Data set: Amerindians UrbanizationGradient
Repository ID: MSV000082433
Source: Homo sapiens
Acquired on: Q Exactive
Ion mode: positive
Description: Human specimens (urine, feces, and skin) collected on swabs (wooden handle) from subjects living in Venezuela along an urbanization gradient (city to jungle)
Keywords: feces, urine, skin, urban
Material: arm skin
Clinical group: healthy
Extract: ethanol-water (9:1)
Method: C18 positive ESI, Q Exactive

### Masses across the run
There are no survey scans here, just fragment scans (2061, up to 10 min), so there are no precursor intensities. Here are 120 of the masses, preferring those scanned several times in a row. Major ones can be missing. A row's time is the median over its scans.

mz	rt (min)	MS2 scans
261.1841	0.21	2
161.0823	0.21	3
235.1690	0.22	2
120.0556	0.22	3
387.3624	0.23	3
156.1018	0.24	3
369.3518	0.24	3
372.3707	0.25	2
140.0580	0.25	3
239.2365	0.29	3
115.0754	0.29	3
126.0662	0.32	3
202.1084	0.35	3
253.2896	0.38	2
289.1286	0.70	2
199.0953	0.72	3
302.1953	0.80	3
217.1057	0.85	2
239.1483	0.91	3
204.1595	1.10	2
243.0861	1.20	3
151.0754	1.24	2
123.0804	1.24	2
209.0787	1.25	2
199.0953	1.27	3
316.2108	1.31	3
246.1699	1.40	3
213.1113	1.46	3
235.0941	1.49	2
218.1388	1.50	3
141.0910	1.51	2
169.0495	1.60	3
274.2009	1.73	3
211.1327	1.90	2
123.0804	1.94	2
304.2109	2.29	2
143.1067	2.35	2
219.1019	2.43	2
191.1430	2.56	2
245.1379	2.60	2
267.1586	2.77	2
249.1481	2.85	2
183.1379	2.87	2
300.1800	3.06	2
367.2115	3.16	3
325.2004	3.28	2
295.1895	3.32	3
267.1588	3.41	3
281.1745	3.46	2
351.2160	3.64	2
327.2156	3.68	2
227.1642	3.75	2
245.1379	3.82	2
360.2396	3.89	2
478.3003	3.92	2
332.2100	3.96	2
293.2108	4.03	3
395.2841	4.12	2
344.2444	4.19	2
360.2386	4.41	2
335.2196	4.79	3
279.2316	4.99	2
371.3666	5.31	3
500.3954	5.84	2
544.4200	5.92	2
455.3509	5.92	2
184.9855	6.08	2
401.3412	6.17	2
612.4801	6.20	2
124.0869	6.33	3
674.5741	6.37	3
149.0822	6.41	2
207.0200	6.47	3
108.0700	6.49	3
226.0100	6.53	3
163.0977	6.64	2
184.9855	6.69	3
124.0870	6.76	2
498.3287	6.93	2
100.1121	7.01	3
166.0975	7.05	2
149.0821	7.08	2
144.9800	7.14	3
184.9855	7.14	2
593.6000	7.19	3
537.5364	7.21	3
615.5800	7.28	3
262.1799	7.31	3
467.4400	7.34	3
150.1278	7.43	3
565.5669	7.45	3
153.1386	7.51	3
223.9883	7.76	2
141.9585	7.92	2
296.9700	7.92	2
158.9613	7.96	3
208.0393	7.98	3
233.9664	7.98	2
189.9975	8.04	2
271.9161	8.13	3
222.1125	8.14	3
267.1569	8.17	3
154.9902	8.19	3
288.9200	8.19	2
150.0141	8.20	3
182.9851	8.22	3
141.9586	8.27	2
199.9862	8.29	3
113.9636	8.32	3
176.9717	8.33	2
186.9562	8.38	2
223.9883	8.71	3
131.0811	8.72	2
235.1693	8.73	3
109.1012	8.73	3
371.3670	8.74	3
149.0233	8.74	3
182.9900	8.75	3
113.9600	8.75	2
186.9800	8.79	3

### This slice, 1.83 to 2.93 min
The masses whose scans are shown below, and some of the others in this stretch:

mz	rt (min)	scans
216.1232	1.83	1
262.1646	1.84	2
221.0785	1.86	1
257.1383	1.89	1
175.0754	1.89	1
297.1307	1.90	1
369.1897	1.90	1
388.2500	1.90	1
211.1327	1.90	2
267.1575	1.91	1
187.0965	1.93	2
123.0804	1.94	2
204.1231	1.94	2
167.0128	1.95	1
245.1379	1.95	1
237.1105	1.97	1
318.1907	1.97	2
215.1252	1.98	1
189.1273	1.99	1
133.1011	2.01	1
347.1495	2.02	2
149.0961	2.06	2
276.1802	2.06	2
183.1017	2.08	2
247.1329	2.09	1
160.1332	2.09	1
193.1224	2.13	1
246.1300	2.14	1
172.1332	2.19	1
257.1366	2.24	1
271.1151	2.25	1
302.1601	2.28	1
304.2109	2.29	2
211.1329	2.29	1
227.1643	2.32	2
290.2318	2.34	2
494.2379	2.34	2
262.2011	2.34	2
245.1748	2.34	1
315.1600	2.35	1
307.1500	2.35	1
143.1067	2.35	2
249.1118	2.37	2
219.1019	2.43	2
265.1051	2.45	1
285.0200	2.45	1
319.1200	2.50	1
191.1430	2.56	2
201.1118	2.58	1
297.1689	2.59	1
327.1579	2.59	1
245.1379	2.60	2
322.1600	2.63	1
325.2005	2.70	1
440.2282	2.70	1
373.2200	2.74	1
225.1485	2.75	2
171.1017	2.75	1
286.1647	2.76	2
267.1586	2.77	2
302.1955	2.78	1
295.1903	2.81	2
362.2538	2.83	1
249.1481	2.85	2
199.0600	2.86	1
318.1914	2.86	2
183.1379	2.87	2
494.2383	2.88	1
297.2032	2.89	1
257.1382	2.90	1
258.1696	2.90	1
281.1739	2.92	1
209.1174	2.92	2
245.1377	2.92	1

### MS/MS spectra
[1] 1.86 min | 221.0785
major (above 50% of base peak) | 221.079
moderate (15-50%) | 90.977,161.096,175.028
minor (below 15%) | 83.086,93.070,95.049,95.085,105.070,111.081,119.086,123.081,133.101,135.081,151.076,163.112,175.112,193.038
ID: Composition C10H14NaO4+; not identified further. Another ion of the same compound would help confirm this.
Assigned peaks:
  221.079 C10H14NaO4+ precursor
  151.076 C9H11O2+ (CH3NaO2 lost)
  135.081 C9H11O+ (CH3NaO3 lost)
  119.086 C9H11+ (CH3NaO4 lost)
  111.081 C7H11O+ (C3H3NaO3 lost)
  105.070 C8H9+ (C2H5NaO4 lost)
  95.085 C7H11+ (C3H3NaO4 lost)
  95.049 C6H7O+ (C4H7NaO3 lost)
  93.070 C7H9+ (C3H5NaO4 lost)
  83.086 C6H11+ (C4H3NaO4 lost)

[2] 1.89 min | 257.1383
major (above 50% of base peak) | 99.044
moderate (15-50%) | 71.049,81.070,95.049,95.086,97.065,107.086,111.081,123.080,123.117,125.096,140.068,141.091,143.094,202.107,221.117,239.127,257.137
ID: Ion C13H21O5+, likely [M+H]+ of C13H20O5; structure open. A better scan would help confirm this.
Assigned peaks:
  257.137 C13H21O5+ precursor
  239.127 C13H19O4+ (H2O lost)
  221.117 C13H17O3+ (2 H2O lost)
  141.091 C8H13O2+ (C5H8O3 lost)
  123.117 C9H15+ (C4H6O5 lost)
  111.081 C7H11O+ (C6H10O4 lost)
  107.086 C8H11+ (C5H10O5 lost)
  99.044 C5H7O2+ (C8H14O3 lost)
  97.065 C6H9O+ (C7H12O4 lost)
  95.086 C7H11+ (C6H10O5 lost)
  95.049 C6H7O+ (C7H14O4 lost)
  81.070 C6H9+ (C7H12O5 lost)
  71.049 C4H7O+ (C9H14O4 lost)
Candidates for C13H20O5 [M+H]+, with the chance of each:
  0.18 2-[4-(3-Hydroxypropyl)-2-methoxyphenoxy]-1,3-propanediol, COc1cc(CCCO)ccc1OC(CO)CO
  0.82 not listed

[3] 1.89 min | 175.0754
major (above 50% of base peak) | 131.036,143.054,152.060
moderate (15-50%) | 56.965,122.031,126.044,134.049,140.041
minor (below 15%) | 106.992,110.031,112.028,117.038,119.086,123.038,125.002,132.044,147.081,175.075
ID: Composition C11H11O2+; not identified further. A better scan would help confirm this. Much of the strong signal is not assigned to this ion.

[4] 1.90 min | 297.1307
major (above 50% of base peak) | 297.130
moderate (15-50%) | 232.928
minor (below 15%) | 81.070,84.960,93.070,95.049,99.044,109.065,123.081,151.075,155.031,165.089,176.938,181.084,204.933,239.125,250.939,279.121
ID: Ion formula probably C13H22NaO6+.
Assigned peaks:
  297.130 C13H22NaO6+ precursor
  279.121 C13H20NaO5+ (H2O lost)
  239.125 C11H20NaO4+ (C2H2O2 lost)
  181.084 C8H14NaO3+ (C5H8O3 lost)
  165.089 C8H14NaO2+ (C5H8O4 lost)
  155.031 C5H8NaO4+ (C8H14O2 lost)
  151.075 C9H11O2+
  109.065 C7H9O+ (C6H13NaO5 lost)
  99.044 C5H7O2+ (C8H15NaO4 lost)
  95.049 C6H7O+
  93.070 C7H9+
  81.070 C6H9+

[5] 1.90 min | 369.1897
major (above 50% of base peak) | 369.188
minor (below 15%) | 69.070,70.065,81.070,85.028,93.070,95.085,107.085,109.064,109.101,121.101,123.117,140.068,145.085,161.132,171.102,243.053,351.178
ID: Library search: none. Formula candidates: C18H26N4NaO3+, score 0.08. Mass differences fit H2O to 351.178. Small ions: 161.132 C12H17+, 123.117 C9H15+, 109.101 C8H13+, 107.085 C8H11+, 95.085 C7H11+, 93.070 C7H9+, 85.028 C4H5O2+, 81.070 C6H9+, 70.065 C4H8N+, 69.070 C5H9+.

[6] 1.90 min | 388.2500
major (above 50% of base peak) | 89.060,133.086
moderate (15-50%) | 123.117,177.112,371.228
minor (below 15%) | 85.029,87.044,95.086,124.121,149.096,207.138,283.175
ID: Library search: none. Formula candidates: C20H38NO4S+, score 0.16. Small ions: 123.117 C9H15+, 89.060 C4H9O2+, 85.029 C4H5O2+.

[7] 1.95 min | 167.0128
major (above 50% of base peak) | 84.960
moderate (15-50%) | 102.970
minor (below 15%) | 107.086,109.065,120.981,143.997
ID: Reads as inorganic or metal-containing ion.

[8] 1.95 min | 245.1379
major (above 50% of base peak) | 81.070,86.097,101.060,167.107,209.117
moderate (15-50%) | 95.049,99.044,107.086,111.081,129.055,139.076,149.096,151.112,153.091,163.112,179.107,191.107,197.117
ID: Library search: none. No confident formula. Mass differences fit 2 H2O to 209.117, 3 H2O to 191.107. Small ions: 151.112 C10H15O+, 129.055 C6H9O3+, 111.081 C7H11O+, 107.086 C8H11+, 101.060 C5H9O2+, 99.044 C5H7O2+, 95.049 C6H7O+, 86.097 C5H12N+, 81.070 C6H9+.

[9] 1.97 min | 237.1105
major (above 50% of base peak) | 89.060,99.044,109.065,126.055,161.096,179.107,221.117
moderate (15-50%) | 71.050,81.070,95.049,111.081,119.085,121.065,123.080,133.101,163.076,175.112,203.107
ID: Ion C11H18NaO4+, likely [M+Na]+ of C11H18O4; structure open. A better scan would help confirm this.
Assigned peaks:
  179.107 C11H15O2+
  163.076 C10H11O2+
  161.096 C11H13O+
  121.065 C8H9O+
  119.085 C9H11+
  111.081 C7H11O+ (C4H7NaO3 lost)
  109.065 C7H9O+ (C4H9NaO3 lost)
  99.044 C5H7O2+ (C6H11NaO2 lost)
  95.049 C6H7O+ (C5H11NaO3 lost)
  89.060 C4H9O2+ (C7H9NaO2 lost)
  81.070 C6H9+ (C5H9NaO4 lost)
  71.050 C4H7O+ (C7H11NaO3 lost)

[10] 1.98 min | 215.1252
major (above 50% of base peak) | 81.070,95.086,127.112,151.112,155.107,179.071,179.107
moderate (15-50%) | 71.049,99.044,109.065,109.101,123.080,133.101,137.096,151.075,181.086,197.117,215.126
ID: Ion C9H20NaO4+, likely [M+Na]+ of C9H20O4; structure open. Another ion of the same compound would help confirm this.
Assigned peaks:
  215.126 C9H20NaO4+ precursor
  155.107 C9H15O2+
  137.096 C9H13O+
  127.112 C8H15O+
  109.101 C8H13+
  109.065 C7H9O+
  99.044 C5H7O2+
  95.086 C7H11+
  81.070 C6H9+
  71.049 C4H7O+

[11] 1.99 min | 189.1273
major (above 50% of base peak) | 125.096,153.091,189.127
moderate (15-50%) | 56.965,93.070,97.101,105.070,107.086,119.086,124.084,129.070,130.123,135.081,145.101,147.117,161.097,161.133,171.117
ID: Composition C13H17O+; not identified further.
Assigned peaks:
  189.127 C13H17O+ precursor
  171.117 C13H15+ (H2O lost)
  161.133 C12H17+ (CO lost)
  161.097 C11H13O+ (C2H4 lost)
  147.117 C11H15+ (C2H2O lost)
  145.101 C11H13+ (C2H4O lost)
  135.081 C9H11O+ (C4H6 lost)
  129.070 C10H9+ (C3H8O lost)
  119.086 C9H11+ (C4H6O lost)
  107.086 C8H11+ (C5H6O lost)
  105.070 C8H9+ (C5H8O lost)
  97.101 C7H13+ (C6H4O lost)
  93.070 C7H9+ (C6H8O lost)

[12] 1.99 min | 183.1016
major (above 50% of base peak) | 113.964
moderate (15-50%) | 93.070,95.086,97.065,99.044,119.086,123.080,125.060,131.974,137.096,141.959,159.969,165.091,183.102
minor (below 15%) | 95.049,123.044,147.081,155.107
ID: Ion C10H15O3+, likely [M+H]+ of C10H14O3; structure open.
Assigned peaks:
  183.102 C10H15O3+ precursor
  165.091 C10H13O2+ (H2O lost)
  155.107 C9H15O2+ (CO lost)
  147.081 C10H11O+ (2 H2O lost)
  137.096 C9H13O+ (CH2O2 lost)
  125.060 C7H9O2+ (C3H6O lost)
  123.044 C7H7O2+ (C3H8O lost)
  119.086 C9H11+ (CH2O2 + H2O lost)
  99.044 C5H7O2+ (C5H8O lost)
  97.065 C6H9O+ (C4H6O2 lost)
  95.086 C7H11+ (C3H4O3 lost)
  95.049 C6H7O+ (C4H8O2 lost)
  93.070 C7H9+ (C3H6O3 lost)

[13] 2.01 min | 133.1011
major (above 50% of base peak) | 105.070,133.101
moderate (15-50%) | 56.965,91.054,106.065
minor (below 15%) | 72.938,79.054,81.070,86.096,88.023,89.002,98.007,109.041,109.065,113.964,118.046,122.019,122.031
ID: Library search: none. No confident formula. Mass differences fit C2H4 to 105.070, C3H6 to 91.054. Small ions: 105.070 C8H9+, 91.054 C7H7+, 81.070 C6H9+, 79.054 C6H7+.

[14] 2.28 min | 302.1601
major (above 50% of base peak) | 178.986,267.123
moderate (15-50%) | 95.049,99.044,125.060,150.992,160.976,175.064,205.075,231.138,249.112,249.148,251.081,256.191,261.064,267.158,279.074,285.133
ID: Ion formula probably C14H24NO6+.

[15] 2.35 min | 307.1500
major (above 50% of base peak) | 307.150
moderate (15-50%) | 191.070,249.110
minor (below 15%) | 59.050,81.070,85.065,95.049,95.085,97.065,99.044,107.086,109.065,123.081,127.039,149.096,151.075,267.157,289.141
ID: Ion C15H24NaO5+, likely [M+Na]+ of C15H24O5; structure open.
Assigned peaks:
  307.150 C15H24NaO5+ precursor
  289.141 C15H22NaO4+ (H2O lost)
  249.110 C12H18NaO4+ (C3H6O lost)
  151.075 C9H11O2+ (C6H13NaO3 lost)
  149.096 C10H13O+ (C5H11NaO4 lost)
  127.039 C6H7O3+ (C9H17NaO2 lost)
  109.065 C7H9O+ (C8H15NaO4 lost)
  107.086 C8H11+
  99.044 C5H7O2+
  97.065 C6H9O+
  95.085 C7H11+
  95.049 C6H7O+
  85.065 C5H9O+
  81.070 C6H9+
  59.050 C3H7O+

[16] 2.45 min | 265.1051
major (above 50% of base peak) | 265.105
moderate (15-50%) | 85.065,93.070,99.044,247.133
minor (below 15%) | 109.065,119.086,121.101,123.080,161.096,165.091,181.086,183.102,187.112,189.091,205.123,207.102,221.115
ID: Ion C12H18NaO5+, likely [M+Na]+ of C12H18O5; structure open.
Assigned peaks:
  265.105 C12H18NaO5+ precursor
  221.115 C11H18NaO3+ (CO2 lost)
  207.102 C12H15O3+
  189.091 C12H13O2+
  183.102 C10H15O3+ (C2H3NaO2 lost)
  181.086 C10H13O3+ (C2H5NaO2 lost)
  165.091 C10H13O2+ (C2H5NaO3 lost)
  161.096 C11H13O+
  119.086 C9H11+ (C3H7NaO5 lost)
  109.065 C7H9O+ (C5H9NaO4 lost)
  99.044 C5H7O2+ (C7H11NaO3 lost)
  93.070 C7H9+ (C5H9NaO5 lost)
  85.065 C5H9O+ (C7H9NaO4 lost)

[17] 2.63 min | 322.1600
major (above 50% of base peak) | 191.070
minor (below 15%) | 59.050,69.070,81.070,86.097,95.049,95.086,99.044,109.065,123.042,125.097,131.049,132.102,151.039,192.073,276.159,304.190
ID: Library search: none. No confident formula. Small ions: 95.049 C6H7O+, 86.097 C5H12N+.

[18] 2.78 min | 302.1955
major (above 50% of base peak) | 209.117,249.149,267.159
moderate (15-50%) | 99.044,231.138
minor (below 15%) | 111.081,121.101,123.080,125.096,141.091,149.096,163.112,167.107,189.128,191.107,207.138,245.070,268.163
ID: Ion C15H28NO5+, likely [M+NH4]+ of C15H24O5; structure open.
Assigned peaks:
  267.159 C15H23O4+ (H2O + NH3 lost)
  249.149 C15H21O3+ (2 H2O + NH3 lost)
  231.138 C15H19O2+
  209.117 C12H17O3+
  207.138 C13H19O2+
  191.107 C12H15O2+
  189.128 C13H17O+
  167.107 C10H15O2+ (C5H13NO3 lost)
  163.112 C11H15O+
  149.096 C10H13O+
  141.091 C8H13O2+ (C7H15NO3 lost)
  111.081 C7H11O+ (C8H17NO4 lost)
  99.044 C5H7O2+

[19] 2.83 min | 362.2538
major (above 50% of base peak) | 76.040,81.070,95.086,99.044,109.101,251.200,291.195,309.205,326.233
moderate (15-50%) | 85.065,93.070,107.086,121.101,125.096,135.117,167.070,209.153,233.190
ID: Ion C18H36NO6+, likely [M+H]+ of C18H35NO6; structure open.
Assigned peaks:
  326.233 C18H32NO4+ (2 H2O lost)
  291.195 C18H27O3+
  251.200 C16H27O2+
  233.190 C16H25O+
  167.070 C9H11O3+
  135.117 C10H15+
  109.101 C8H13+
  107.086 C8H11+
  99.044 C5H7O2+
  95.086 C7H11+
  93.070 C7H9+
  85.065 C5H9O+
  81.070 C6H9+
  76.040 C2H6NO2+
Candidates for C18H35NO6 [M+H]+, with the chance of each:
  0.13 O=C(O)CNC(=O)CCCCCCCC(O)C(O)CCCCCCO (in silico)
  0.87 not listed

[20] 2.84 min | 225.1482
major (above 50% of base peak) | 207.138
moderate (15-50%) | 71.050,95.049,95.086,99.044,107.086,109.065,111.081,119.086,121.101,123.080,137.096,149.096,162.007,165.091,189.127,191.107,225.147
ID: Composition C13H21O3+; not identified further.
Assigned peaks:
  225.147 C13H21O3+ precursor
  207.138 C13H19O2+ (H2O lost)
  191.107 C12H15O2+
  189.127 C13H17O+ (2 H2O lost)
  165.091 C10H13O2+ (C3H8O lost)
  149.096 C10H13O+ (C3H8O2 lost)
  137.096 C9H13O+ (C4H8O2 lost)
  119.086 C9H11+ (C4H10O3 lost)
  111.081 C7H11O+ (C6H10O2 lost)
  109.065 C7H9O+ (C6H12O2 lost)
  107.086 C8H11+ (C5H10O3 lost)
  99.044 C5H7O2+ (C8H14O lost)
  95.086 C7H11+ (C6H10O3 lost)
  95.049 C6H7O+ (C7H14O2 lost)
  71.050 C4H7O+ (C9H14O2 lost)

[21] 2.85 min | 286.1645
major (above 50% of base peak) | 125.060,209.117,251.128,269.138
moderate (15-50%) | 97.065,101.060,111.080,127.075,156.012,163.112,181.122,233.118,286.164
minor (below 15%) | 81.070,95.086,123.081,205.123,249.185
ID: Ion C14H24NO5+, likely [M+NH4]+ of C14H20O5; structure open.
Assigned peaks:
  286.164 C14H24NO5+ precursor
  269.138 C14H21O5+ (NH3 lost)
  251.128 C14H19O4+ (H2O + NH3 lost)
  233.118 C14H17O3+ (2 H2O + NH3 lost)
  209.117 C12H17O3+ (C2H7NO2 lost)
  205.123 C13H17O2+
  181.122 C11H17O2+ (C3H7NO3 lost)
  163.112 C11H15O+ (C3H9NO4 lost)
  127.075 C7H11O2+ (C7H13NO3 lost)
  125.060 C7H9O2+ (C7H15NO3 lost)
  111.080 C7H11O+ (C7H13NO4 lost)
  101.060 C5H9O2+ (C9H15NO3 lost)
  97.065 C6H9O+ (C8H15NO4 lost)
  95.086 C7H11+ (C7H13NO5 lost)
  81.070 C6H9+
Candidates for C14H20O5 [M+NH4]+, with the chance of each:
  0.47 CC1(C2CCC(C3(C)CCC(=O)O3)O2)CCC(=O)O1
  0.53 not listed

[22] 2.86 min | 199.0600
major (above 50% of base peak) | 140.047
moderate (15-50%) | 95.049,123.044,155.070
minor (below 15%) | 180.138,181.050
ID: [M+H]+ of Syringic acid (C9H10O5); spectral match. COc1cc(C(=O)O)cc(OC)c1O.
Assigned peaks:
  181.050 C9H9O4+ (H2O lost)
  155.070 C8H11O3+ (CO2 lost)
  140.047 C7H8O3+•
  123.044 C7H7O2+ (C2H4O3 lost)
  95.049 C6H7O+ (C3H4O4 lost)

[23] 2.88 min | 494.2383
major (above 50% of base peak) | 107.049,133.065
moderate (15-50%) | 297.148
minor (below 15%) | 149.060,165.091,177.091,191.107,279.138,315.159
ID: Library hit: 1,7-bis(4-hydroxyphenyl)-5-[(2R,3R,4S,5S,6R)-3,4,5-trihydroxy-6-(hydroxymethyl)oxan-2-yl]oxyheptan-3-one; C25H32O9; [M+NH4]+; O=C(CCc1ccc(O)cc1)CC(CCc1ccc(O)cc1)OC1OC(CO)C(O)C(O)C1O. Stereochemistry is not determined.
Assigned peaks:
  315.159 C19H23O4+ (C6H13NO5 lost)
  297.148 C19H21O3+ (C6H15NO6 lost)
  191.107 C12H15O2+
  177.091 C11H13O2+
  165.091 C10H13O2+
  149.060 C9H9O2+
  133.065 C9H9O+
  107.049 C7H7O+

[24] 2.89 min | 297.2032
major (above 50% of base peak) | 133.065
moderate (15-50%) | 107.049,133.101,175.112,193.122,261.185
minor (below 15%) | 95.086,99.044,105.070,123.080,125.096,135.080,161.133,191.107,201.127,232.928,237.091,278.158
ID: Ion formula probably C17H29O4+.
Assigned peaks:
  261.185 C17H25O2+ (2 H2O lost)
  201.127 C14H17O+
  193.122 C12H17O2+ (C5H12O2 lost)
  161.133 C12H17+ (C5H12O4 lost)
  135.080 C9H11O+ (C8H18O3 lost)
  133.065 C9H9O+
  107.049 C7H7O+ (C10H22O3 lost)
  105.070 C8H9+ (C9H20O4 lost)
  99.044 C5H7O2+ (C12H22O2 lost)
  95.086 C7H11+

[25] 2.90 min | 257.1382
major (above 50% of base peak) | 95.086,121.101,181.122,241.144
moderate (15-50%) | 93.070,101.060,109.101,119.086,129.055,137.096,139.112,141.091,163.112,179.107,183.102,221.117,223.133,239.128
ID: Ion formula probably C13H21O5+.
Assigned peaks:
  239.128 C13H19O4+ (H2O lost)
  221.117 C13H17O3+ (2 H2O lost)
  183.102 C10H15O3+ (C3H6O2 lost)
  181.122 C11H17O2+ (C2H4O3 lost)
  179.107 C11H15O2+ (C2H6O3 lost)
  163.112 C11H15O+ (C2H6O4 lost)
  141.091 C8H13O2+ (C5H8O3 lost)
  139.112 C9H15O+ (C4H6O4 lost)
  137.096 C9H13O+ (C4H8O4 lost)
  129.055 C6H9O3+ (C7H12O2 lost)
  119.086 C9H11+ (C4H10O5 lost)
  109.101 C8H13+ (C5H8O5 lost)
  101.060 C5H9O2+ (C8H12O3 lost)
  95.086 C7H11+ (C6H10O5 lost)
  93.070 C7H9+ (C6H12O5 lost)

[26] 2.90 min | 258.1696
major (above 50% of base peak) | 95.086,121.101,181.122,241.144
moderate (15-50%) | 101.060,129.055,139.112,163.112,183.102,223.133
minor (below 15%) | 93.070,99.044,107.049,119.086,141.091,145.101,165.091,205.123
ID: Composition C13H24NO4+; not identified further.
Assigned peaks:
  241.144 C13H21O4+ (NH3 lost)
  223.133 C13H19O3+ (H2O + NH3 lost)
  205.123 C13H17O2+ (2 H2O + NH3 lost)
  183.102 C10H15O3+ (C3H9NO lost)
  181.122 C11H17O2+ (C2H7NO2 lost)
  165.091 C10H13O2+
  163.112 C11H15O+
  145.101 C11H13+
  141.091 C8H13O2+ (C5H11NO2 lost)
  139.112 C9H15O+ (C4H9NO3 lost)
  129.055 C6H9O3+ (C7H15NO lost)
  119.086 C9H11+
  107.049 C7H7O+
  101.060 C5H9O2+ (C8H15NO2 lost)
  99.044 C5H7O2+ (C8H17NO2 lost)
  95.086 C7H11+ (C6H13NO4 lost)
  93.070 C7H9+ (C6H15NO4 lost)

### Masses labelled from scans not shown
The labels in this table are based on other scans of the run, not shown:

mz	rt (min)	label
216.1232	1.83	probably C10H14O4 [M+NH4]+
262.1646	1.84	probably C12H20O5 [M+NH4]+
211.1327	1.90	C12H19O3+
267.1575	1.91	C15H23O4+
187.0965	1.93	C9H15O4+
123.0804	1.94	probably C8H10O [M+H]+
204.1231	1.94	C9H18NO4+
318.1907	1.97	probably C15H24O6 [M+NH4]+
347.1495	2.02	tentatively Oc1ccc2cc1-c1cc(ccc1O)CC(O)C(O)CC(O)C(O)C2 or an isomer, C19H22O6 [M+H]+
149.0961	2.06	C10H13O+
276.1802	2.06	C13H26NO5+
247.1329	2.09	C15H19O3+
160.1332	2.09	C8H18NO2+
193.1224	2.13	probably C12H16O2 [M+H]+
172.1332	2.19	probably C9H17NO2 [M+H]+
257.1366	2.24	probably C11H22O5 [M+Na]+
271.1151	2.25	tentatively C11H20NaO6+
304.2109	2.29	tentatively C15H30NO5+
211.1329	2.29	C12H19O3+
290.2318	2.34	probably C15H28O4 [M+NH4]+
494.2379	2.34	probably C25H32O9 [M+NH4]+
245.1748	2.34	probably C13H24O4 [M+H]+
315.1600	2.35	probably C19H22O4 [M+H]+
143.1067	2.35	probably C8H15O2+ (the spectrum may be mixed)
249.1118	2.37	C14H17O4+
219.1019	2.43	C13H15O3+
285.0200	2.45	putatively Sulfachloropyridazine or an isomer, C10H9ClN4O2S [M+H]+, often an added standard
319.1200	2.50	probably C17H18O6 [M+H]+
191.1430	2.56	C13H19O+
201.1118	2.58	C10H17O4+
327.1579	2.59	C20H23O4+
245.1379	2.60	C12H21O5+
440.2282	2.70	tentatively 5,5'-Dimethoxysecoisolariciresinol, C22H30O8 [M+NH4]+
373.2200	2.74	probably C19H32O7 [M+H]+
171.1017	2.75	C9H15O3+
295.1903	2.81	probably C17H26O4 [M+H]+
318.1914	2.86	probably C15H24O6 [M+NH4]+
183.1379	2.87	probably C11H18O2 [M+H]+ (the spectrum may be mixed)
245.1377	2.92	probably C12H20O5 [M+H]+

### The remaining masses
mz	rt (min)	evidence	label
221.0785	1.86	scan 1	probably C10H14NaO4+
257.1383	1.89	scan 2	probably C13H20O5 [M+H]+
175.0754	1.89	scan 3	probably C11H11O2+ (the spectrum may be mixed)
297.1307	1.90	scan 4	tentatively C13H22NaO6+
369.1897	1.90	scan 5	not assigned
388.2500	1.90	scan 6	not assigned
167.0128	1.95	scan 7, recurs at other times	probably an inorganic or metal-containing ion (perhaps background, or a peak's tail)
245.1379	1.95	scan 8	not assigned
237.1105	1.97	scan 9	probably C11H18O4 [M+Na]+
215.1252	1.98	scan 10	probably C9H20O4 [M+Na]+
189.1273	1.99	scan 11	C13H17O+
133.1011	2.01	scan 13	not assigned
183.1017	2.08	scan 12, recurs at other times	probably C10H14O3 [M+H]+ (perhaps background, or a peak's tail)
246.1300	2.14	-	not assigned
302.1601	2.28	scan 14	tentatively C14H24NO6+
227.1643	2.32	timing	probably [M+H-H2O]+ of the molecule that gives 245.1748 (C13H24O4)
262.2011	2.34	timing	probably [M+NH4]+ of the molecule that gives 245.1748 (C13H24O4)
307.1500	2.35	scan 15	probably C15H24O5 [M+Na]+
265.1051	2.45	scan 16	probably C12H18O5 [M+Na]+
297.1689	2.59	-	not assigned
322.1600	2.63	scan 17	not assigned
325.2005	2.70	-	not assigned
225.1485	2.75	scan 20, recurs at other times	C13H21O3+ (perhaps background, or a peak's tail)
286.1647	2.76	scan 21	probably C14H20O5 [M+NH4]+
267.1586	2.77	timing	probably [M+H-H2O]+ of the molecule that gives 302.1955 (C15H24O5)
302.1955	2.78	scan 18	probably C15H24O5 [M+NH4]+
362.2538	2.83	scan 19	probably C18H35NO6 [M+H]+
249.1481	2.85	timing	probably [M+H-2H2O]+ of the molecule that gives 302.1955 (C15H24O5)
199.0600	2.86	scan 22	putatively Syringic acid, C9H10O5 [M+H]+
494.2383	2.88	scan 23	putatively 1,7-bis(4-hydroxyphenyl)-5-[(2R,3R,4S,5S,6R)-3,4,5-trihydroxy-6-(hydroxymethyl)oxan-2-yl]oxyheptan-3-one or an isomer, C25H32O9 [M+NH4]+
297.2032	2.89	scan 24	tentatively C17H29O4+
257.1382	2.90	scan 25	tentatively C13H21O5+
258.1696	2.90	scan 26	C13H24NO4+
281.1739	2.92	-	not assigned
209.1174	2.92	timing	probably [M+H-2H2O]+ of the molecule that gives 245.1377 (C12H20O5)

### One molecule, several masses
- At 2.34 min, 3 masses probably come from one molecule, C13H24O4: 245.1748 [M+H]+, 262.2011 [M+NH4]+ and 227.1643 [M+H-H2O]+.
- At 2.78 min, 3 masses probably come from one molecule, C15H24O5: 302.1955 [M+NH4]+, 267.1586 [M+H-H2O]+ and 249.1481 [M+H-2H2O]+.
- At 2.92 min, 2 masses probably come from one molecule, C12H20O5: 245.1377 [M+H]+ and 209.1174 [M+H-2H2O]+.